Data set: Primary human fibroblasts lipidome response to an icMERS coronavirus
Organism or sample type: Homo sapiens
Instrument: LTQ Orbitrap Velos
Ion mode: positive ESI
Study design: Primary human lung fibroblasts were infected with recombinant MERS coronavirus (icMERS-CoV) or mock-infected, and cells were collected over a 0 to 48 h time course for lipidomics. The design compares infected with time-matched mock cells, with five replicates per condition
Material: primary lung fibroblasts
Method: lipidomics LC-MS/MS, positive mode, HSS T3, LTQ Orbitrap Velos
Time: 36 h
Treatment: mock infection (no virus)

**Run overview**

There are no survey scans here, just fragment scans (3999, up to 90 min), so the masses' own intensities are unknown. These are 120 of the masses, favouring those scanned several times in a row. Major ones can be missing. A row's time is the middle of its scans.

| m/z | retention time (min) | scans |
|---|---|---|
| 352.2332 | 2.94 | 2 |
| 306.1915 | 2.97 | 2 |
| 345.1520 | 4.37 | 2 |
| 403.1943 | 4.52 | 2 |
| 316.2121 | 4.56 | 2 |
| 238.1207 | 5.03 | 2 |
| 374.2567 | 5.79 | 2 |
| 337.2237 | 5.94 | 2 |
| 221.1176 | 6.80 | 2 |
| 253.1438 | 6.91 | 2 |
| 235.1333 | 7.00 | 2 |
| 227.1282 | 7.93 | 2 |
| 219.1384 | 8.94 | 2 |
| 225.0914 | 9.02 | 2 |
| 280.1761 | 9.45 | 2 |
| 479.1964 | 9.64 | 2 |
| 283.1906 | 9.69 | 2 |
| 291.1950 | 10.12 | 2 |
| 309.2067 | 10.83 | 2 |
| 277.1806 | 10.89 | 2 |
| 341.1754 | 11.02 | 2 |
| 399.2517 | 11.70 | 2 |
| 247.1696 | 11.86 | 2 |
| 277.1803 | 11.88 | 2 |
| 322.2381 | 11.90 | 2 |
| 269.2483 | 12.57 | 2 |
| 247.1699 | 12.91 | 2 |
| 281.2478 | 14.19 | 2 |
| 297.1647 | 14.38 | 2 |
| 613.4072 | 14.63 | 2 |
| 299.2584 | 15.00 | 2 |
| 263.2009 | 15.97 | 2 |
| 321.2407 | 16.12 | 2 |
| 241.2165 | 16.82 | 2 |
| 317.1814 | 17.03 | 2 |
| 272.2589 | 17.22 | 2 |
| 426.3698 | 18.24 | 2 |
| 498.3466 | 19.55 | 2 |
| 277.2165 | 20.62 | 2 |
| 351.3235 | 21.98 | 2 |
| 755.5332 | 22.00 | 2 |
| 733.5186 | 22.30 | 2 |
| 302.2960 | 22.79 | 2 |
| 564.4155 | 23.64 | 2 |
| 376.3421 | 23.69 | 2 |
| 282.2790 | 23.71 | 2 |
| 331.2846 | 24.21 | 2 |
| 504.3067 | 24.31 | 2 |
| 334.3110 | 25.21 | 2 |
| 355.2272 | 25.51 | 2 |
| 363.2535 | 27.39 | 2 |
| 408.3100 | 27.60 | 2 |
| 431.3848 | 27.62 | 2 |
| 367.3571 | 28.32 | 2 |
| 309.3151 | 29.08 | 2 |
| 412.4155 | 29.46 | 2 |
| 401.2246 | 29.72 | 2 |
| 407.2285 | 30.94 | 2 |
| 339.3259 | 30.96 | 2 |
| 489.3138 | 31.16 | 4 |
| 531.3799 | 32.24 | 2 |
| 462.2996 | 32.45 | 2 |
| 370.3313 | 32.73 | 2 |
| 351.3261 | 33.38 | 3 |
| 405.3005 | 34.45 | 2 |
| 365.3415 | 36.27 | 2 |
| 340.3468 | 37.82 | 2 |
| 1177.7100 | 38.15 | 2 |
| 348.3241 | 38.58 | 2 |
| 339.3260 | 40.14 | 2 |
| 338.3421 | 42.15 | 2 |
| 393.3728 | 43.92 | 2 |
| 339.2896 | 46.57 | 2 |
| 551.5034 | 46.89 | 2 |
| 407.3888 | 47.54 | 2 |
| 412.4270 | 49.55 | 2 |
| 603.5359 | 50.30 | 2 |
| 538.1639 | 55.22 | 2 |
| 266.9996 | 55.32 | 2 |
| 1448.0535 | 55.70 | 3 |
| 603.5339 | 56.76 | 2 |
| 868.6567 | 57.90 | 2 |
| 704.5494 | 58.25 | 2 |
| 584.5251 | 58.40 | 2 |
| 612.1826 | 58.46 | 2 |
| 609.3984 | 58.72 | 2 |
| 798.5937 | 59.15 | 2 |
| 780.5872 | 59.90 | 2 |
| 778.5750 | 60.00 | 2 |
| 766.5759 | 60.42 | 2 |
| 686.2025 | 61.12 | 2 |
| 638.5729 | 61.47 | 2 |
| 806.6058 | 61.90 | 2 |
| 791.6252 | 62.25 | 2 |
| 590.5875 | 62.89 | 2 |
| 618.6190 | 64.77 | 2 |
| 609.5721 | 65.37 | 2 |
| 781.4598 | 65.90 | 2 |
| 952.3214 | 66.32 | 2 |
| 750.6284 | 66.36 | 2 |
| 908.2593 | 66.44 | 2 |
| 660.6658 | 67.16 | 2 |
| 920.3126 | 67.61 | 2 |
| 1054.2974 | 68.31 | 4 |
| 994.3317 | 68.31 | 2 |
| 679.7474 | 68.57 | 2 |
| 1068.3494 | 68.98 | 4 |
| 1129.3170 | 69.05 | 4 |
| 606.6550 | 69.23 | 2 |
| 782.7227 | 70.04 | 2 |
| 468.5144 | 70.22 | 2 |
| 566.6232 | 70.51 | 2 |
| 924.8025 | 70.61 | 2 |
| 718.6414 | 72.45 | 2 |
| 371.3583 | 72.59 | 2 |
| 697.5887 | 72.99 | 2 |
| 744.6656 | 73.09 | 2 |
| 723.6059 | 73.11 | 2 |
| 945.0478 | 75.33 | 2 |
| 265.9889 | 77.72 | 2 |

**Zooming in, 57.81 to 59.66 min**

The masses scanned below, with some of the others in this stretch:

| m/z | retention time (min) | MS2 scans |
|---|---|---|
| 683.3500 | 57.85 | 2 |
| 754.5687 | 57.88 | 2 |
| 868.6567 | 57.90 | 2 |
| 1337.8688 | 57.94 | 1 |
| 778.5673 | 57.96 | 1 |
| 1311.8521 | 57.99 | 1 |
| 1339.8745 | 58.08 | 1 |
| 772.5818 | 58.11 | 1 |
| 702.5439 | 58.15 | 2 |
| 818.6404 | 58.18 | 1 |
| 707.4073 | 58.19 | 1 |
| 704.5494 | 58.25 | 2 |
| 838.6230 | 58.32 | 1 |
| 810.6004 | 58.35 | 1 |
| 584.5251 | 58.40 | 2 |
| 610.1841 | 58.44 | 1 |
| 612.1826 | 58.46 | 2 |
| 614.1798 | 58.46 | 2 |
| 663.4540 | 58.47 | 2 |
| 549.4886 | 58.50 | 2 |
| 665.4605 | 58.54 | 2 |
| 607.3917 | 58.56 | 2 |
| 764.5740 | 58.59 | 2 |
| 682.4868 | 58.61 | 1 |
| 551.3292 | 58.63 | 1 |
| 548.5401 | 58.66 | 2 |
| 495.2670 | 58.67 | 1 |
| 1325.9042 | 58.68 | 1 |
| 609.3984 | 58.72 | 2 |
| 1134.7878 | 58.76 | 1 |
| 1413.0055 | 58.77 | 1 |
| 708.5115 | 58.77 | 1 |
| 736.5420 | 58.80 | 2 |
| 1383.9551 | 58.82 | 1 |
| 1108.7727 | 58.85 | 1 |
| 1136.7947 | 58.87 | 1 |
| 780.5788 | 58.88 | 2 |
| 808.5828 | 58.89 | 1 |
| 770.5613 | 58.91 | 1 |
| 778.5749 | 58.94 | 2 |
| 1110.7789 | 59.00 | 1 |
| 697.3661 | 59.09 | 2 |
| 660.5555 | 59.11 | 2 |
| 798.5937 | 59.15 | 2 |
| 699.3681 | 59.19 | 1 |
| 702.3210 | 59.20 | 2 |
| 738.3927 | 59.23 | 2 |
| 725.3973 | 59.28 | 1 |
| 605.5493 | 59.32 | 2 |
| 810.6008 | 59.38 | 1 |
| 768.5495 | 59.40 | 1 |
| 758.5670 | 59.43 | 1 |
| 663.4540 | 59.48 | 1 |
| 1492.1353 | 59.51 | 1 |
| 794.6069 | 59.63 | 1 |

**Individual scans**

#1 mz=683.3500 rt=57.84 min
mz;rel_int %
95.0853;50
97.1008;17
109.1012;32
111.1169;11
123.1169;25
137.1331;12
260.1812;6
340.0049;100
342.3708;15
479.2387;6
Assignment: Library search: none. Formula: undetermined. Fragments with one fitting formula: 137.1331 C10H17+, 123.1169 C9H15+, 111.1169 C8H15+, 109.1012 C8H13+, 97.1008 C7H13+, 95.0853 C7H11+.

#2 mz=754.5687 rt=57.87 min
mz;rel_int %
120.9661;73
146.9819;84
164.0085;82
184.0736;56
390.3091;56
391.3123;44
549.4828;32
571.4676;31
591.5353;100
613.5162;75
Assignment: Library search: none. Formula: undetermined.

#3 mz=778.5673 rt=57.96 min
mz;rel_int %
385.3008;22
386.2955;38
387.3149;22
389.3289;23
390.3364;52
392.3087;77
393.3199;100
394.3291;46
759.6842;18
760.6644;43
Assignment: Ion formula probably C45H79NO7P+. The selected precursor is its M+2 isotope peak. Confidence 0.52.

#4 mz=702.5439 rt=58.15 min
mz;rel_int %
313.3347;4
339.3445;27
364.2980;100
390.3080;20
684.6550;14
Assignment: C39H77NO7P+; most likely C39H76NO7P as [M+H]+. No structure assigned. Confidence 0.92. Likely class: Glycerophospholipids. A better scan would help confirm this.
Peaks: 364.2980: C19H43NO3P+

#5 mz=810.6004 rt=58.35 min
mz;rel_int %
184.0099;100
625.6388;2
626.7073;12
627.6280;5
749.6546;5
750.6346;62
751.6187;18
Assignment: Composition C46H85NO8P+; not identified further. A better scan would help confirm this.

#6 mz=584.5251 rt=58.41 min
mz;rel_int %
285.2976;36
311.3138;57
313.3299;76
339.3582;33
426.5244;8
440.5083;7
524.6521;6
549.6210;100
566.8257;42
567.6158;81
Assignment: Ion formula probably C35H70NO5+. Some main peaks are unassigned, so the spectrum may be mixed.

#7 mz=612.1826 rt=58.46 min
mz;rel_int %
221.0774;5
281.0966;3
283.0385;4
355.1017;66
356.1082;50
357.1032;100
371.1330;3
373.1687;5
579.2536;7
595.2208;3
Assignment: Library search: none. Formula candidates: C29H30N3O12+, score 0.09.

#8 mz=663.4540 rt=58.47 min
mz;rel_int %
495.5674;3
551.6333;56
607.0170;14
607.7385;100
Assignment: Composition C42H64O4P+; not identified further. A better scan would help confirm this. Some main peaks are unassigned, so the spectrum may be mixed.

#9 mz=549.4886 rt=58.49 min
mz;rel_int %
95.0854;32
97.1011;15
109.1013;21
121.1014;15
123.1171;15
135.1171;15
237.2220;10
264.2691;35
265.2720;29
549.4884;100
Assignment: Composition C35H65O4+; not identified further. A better scan would help confirm this. Confidence 0.91.
Peaks: 549.4884: precursor | 237.2220: C16H29O+ | 135.1171: C10H15+ | 123.1171: C9H15+ | 121.1014: C9H13+ | 109.1013: C8H13+ | 97.1011: C7H13+ | 95.0854: C7H11+

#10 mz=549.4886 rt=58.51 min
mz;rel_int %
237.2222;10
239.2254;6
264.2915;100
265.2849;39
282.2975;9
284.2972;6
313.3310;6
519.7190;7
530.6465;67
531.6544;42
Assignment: Composition C35H65O4+; not identified further. A better scan would help confirm this. Some main peaks are unassigned, so the spectrum may be mixed.

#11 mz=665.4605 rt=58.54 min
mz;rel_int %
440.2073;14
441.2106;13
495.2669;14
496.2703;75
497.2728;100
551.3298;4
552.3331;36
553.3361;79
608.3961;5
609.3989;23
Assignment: Ion formula probably C42H64O4P+. The selected precursor is its M+2 isotope peak.

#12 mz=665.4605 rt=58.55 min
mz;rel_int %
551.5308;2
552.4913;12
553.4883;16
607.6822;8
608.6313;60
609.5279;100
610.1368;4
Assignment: Ion formula probably C42H64O4P+. The selected precursor is its M+2 isotope peak.

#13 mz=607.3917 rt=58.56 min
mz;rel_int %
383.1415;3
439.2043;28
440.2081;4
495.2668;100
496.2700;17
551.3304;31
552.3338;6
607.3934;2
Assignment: C38H56O4P+; most likely C38H55O4P as [M+H]+. No structure assigned. Confidence 0.85. Likely class: Organic phosphoric acids and derivatives.
Peaks: 607.3934: precursor | 551.3304: C34H48O4P+ (loss of C4H8) | 495.2668: C30H40O4P+ (loss of C8H16) | 439.2043: C26H32O4P+ (loss of C12H24)
Chance of each structure for C38H55O4P [M+H]+: CC(C)(C)c1ccc(OP(=O)(Oc2ccc(C(C)(C)C)cc2C(C)(C)C)Oc2ccc(C(C)(C)C)cc2C(C)(C)C)cc1 (in silico), p=20% | something else, p=80%

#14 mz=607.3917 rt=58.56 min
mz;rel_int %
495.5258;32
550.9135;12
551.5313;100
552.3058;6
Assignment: Ion formula probably C38H56O4P+. A better scan would help confirm this. Some main peaks are unassigned, so the spectrum may be mixed.

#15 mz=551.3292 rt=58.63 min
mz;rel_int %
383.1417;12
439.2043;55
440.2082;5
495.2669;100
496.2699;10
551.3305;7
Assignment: C34H48O4P+; most likely C34H47O4P as [M+H]+. No structure assigned. Confidence 0.75.
Peaks: 551.3305: precursor | 495.2669: C30H40O4P+ (loss of C4H8) | 439.2043: C26H32O4P+ (loss of C8H16) | 383.1417: C22H24O4P+ (loss of C12H24)
Chance of each structure for C34H47O4P [M+H]+: bis(2,4-ditert-butylphenyl) phenyl phosphate, CC(C)(C)c1ccc(OP(=O)(Oc2ccccc2)Oc2ccc(C(C)(C)C)cc2C(C)(C)C)c(C(C)(C)C)c1, p=19% | CC(C)(C)c1ccc(OP(=O)(Oc2ccc(C(C)(C)C)cc2)Oc2ccc(C(C)(C)C)cc2C(C)(C)C)cc1 (in silico), p=3% | something else, p=78%

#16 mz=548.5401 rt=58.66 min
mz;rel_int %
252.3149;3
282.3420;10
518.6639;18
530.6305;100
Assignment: Composition C36H70NO2+; not identified further. A better scan would help confirm this. Some main peaks are unassigned, so the spectrum may be mixed.

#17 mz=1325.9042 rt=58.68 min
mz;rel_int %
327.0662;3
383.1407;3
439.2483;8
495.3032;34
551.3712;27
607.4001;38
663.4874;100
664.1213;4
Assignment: Composition C84H127O8P2+; not identified further. This ion alone may not settle the call. Some main peaks are unassigned, so the spectrum may be mixed.

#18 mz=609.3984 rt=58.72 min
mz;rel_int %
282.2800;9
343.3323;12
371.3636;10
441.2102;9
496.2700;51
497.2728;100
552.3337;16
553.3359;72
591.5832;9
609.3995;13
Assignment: Ion formula probably C38H56O4P+. The selected precursor is its M+2 isotope peak.

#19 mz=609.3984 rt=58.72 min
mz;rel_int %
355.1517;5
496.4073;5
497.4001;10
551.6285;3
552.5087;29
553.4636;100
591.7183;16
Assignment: Ion formula probably C38H56O4P+. The selected precursor is its M+2 isotope peak.

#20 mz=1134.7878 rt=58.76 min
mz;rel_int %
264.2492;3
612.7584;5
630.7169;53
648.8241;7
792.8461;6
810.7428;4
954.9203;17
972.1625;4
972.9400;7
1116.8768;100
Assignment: Ion formula probably C60H112NO18+. A better scan would help confirm this. Some main peaks are unassigned, so the spectrum may be mixed.

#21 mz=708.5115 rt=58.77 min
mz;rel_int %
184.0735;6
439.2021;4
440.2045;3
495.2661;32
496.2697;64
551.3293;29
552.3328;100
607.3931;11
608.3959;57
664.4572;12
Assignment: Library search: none. Formula candidates: C37H76NO7P2+, score 0.11.

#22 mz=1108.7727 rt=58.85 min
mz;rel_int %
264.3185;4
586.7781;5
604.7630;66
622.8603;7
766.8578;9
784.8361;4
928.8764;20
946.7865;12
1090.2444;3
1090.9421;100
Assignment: Ion formula probably C58H110NO18+. A better scan would help confirm this. Some main peaks are unassigned, so the spectrum may be mixed.

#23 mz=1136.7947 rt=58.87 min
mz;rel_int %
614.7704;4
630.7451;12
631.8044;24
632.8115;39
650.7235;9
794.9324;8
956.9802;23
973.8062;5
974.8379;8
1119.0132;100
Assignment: Ion formula probably C60H112NO18+. The selected precursor is its M+2 isotope peak.

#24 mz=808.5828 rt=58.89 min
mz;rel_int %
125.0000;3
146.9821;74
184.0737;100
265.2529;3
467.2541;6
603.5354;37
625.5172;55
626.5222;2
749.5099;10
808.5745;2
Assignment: Ion formula probably C44H84NNaO8P+. Confidence 0.74. Likely class: Glycerophospholipids. A better scan would help confirm this.
Peaks: 808.5745: precursor | 749.5099: C41H75NaO8P+ (loss of C3H9N) | 467.2541: C23H41NaO6P+ | 146.9821: C2H5NaO4P+

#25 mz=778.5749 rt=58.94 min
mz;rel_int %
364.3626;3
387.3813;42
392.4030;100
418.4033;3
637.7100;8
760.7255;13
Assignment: Composition C45H81NO7P+; not identified further. Confidence 0.98. Likely class: Glycerophospholipids. A better scan would help confirm this.

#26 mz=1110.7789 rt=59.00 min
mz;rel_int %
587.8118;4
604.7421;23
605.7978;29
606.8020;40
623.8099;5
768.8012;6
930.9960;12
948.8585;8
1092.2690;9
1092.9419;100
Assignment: Ion formula probably C58H110NO18+. The selected precursor is its M+2 isotope peak.

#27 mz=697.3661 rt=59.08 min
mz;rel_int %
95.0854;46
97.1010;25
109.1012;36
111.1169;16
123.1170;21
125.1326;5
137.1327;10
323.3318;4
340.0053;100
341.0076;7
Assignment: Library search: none. Formula: undetermined. Fragments with one fitting formula: 137.1327 C10H17+, 125.1326 C9H17+, 123.1170 C9H15+, 111.1169 C8H15+, 109.1012 C8H13+, 97.1010 C7H13+, 95.0854 C7H11+.

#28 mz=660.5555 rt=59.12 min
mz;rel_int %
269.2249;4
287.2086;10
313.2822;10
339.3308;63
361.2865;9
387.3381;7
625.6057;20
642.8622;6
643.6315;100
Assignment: Composition C41H74NO5+; not identified further. A better scan would help confirm this. Some main peaks are unassigned, so the spectrum may be mixed.

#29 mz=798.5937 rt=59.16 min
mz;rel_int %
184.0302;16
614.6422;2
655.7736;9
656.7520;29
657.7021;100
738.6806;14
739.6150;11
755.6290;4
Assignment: Ion formula probably C45H83NO8P+. The selected precursor is its M+2 isotope peak.

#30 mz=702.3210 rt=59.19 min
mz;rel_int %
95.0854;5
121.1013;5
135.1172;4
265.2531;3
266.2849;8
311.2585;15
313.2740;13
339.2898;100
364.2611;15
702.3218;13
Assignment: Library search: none. Formula candidates: C29H52NO18+, score 0.10.

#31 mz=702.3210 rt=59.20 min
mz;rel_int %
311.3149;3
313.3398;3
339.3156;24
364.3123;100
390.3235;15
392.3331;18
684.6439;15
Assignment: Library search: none. Formula candidates: C31H54NNaO13P+, score 0.51. The first would be C31H54NO13P as [M+Na]+. Under C31H54NNaO13P+: fragments: 392.3331 C28H42N+, 390.3235 C21H44NO5+.

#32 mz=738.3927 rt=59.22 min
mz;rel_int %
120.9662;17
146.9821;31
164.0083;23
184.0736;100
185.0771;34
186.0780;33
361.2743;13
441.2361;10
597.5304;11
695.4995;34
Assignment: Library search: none. Formula: undetermined.

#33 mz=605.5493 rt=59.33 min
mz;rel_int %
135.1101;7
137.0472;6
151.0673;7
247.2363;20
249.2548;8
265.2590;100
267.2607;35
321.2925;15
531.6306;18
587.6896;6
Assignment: Composition C39H73O4+; not identified further. A better scan would help confirm this. Some main peaks are unassigned, so the spectrum may be mixed.

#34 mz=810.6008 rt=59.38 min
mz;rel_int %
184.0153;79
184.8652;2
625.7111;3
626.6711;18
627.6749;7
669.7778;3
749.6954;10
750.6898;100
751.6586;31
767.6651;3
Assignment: Ion formula probably C46H85NO8P+. A better scan would help confirm this. Some main peaks are unassigned, so the spectrum may be mixed.

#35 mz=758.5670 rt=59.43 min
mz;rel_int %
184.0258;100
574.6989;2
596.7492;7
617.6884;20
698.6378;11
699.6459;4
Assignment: Ion formula probably C42H81NO8P+. A better scan would help confirm this.

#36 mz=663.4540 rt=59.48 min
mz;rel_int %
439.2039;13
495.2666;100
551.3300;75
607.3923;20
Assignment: [M+H]+ of C42H63O4P, probably Tris(2,4-di-tert-butylphenyl)phosphate, CC(C)(C)c1ccc(OP(=O)(Oc2ccc(C(C)(C)C)cc2C(C)(C)C)Oc2ccc(C(C)(C)C)cc2C(C)(C)C)c(C(C)(C)C)c1. Confidence 0.80. Likely class: Organic phosphoric acids and derivatives.
Peaks: 607.3923: C38H56O4P+ (loss of C4H8) | 551.3300: C34H48O4P+ (loss of C8H16) | 495.2666: C30H40O4P+ (loss of C12H24) | 439.2039: C26H32O4P+
Chance of each structure for C42H63O4P [M+H]+: Tris(2,4-di-tert-butylphenyl)phosphate, CC(C)(C)c1ccc(OP(=O)(Oc2ccc(C(C)(C)C)cc2C(C)(C)C)Oc2ccc(C(C)(C)C)cc2C(C)(C)C)c(C(C)(C)C)c1, p=80% | tris(3,5-ditert-butylphenyl) phosphate, CC(C)(C)c1cc(OP(=O)(Oc2cc(C(C)(C)C)cc(C(C)(C)C)c2)Oc2cc(C(C)(C)C)cc(C(C)(C)C)c2)cc(C(C)(C)C)c1, p=4% | something else, p=16%

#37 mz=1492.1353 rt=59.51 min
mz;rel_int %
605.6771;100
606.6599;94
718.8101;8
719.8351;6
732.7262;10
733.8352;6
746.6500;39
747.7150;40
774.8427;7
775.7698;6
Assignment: Ion formula probably C82H161N2O16P2+. This ion alone may not settle the call. Some main peaks are unassigned, so the spectrum may be mixed.

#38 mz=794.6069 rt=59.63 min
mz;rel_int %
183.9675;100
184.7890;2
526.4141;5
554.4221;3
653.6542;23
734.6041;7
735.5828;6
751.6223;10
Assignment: Ion formula probably C46H85NO7P+. A better scan would help confirm this. Some main peaks are unassigned, so the spectrum may be mixed.

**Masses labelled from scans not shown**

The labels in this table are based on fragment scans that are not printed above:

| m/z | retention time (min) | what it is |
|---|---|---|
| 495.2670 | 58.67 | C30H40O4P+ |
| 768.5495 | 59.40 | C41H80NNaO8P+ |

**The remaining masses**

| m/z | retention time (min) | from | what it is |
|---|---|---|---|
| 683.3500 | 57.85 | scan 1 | no label |
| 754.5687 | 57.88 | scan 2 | no label |
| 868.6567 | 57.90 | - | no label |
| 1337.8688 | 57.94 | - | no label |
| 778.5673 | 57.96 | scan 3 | perhaps an isotope peak of C45H79NO7P+ |
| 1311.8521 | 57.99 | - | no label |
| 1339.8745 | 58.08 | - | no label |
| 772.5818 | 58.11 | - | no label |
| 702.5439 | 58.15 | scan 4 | probably C39H76NO7P [M+H]+ |
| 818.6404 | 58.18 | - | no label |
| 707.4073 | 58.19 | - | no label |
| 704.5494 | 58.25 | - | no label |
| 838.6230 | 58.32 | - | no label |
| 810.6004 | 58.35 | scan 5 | probably C46H85NO8P+ |
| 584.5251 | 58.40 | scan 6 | tentatively C35H70NO5+ (the spectrum may be mixed) |
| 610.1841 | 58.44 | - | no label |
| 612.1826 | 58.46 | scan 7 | no label |
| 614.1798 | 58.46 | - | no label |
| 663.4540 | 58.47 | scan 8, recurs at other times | probably C42H64O4P+ (the spectrum may be mixed) (perhaps background, or a peak's tail) |
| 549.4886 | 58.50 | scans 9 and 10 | probably C35H65O4+ |
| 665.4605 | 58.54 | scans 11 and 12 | perhaps an isotope peak of C42H64O4P+ |
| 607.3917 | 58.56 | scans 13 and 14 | probably C38H55O4P [M+H]+ |
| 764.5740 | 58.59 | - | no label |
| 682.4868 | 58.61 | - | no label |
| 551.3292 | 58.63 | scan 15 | probably C34H47O4P [M+H]+ |
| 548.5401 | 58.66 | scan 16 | probably C36H70NO2+ (the spectrum may be mixed) |
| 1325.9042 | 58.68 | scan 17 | probably C84H127O8P2+ (the spectrum may be mixed) |
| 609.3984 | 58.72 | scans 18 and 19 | perhaps an isotope peak of C38H56O4P+ |
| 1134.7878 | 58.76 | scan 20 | tentatively C60H112NO18+ (the spectrum may be mixed) |
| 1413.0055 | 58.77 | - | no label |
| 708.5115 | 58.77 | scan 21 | no label |
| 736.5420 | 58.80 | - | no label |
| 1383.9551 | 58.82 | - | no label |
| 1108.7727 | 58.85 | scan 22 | tentatively C58H110NO18+ (the spectrum may be mixed) |
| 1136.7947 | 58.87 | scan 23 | perhaps an isotope peak of C60H112NO18+ |
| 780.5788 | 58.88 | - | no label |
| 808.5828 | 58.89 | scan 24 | tentatively C44H84NNaO8P+ |
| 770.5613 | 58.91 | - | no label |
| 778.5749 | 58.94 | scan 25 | probably C45H81NO7P+ |
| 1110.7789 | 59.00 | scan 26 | perhaps an isotope peak of C58H110NO18+ |
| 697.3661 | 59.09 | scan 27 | no label |
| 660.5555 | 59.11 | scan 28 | probably C41H74NO5+ (the spectrum may be mixed) |
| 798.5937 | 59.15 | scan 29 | perhaps an isotope peak of C45H83NO8P+ |
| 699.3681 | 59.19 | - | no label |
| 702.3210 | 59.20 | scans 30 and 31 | no label |
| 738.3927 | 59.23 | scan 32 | no label |
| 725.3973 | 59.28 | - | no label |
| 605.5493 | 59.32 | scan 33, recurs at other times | probably C39H73O4+ (the spectrum may be mixed) (perhaps background, or a peak's tail) |
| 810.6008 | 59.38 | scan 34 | tentatively C46H85NO8P+ (the spectrum may be mixed) |
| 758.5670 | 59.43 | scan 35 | tentatively C42H81NO8P+ |
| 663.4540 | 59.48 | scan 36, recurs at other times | likely Tris(2,4-di-tert-butylphenyl)phosphate, C42H63O4P [M+H]+, usually a lab contaminant (perhaps background, or a peak's tail) |
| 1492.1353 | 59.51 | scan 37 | tentatively C82H161N2O16P2+ (the spectrum may be mixed) |
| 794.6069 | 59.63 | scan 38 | tentatively C46H85NO7P+ (the spectrum may be mixed) |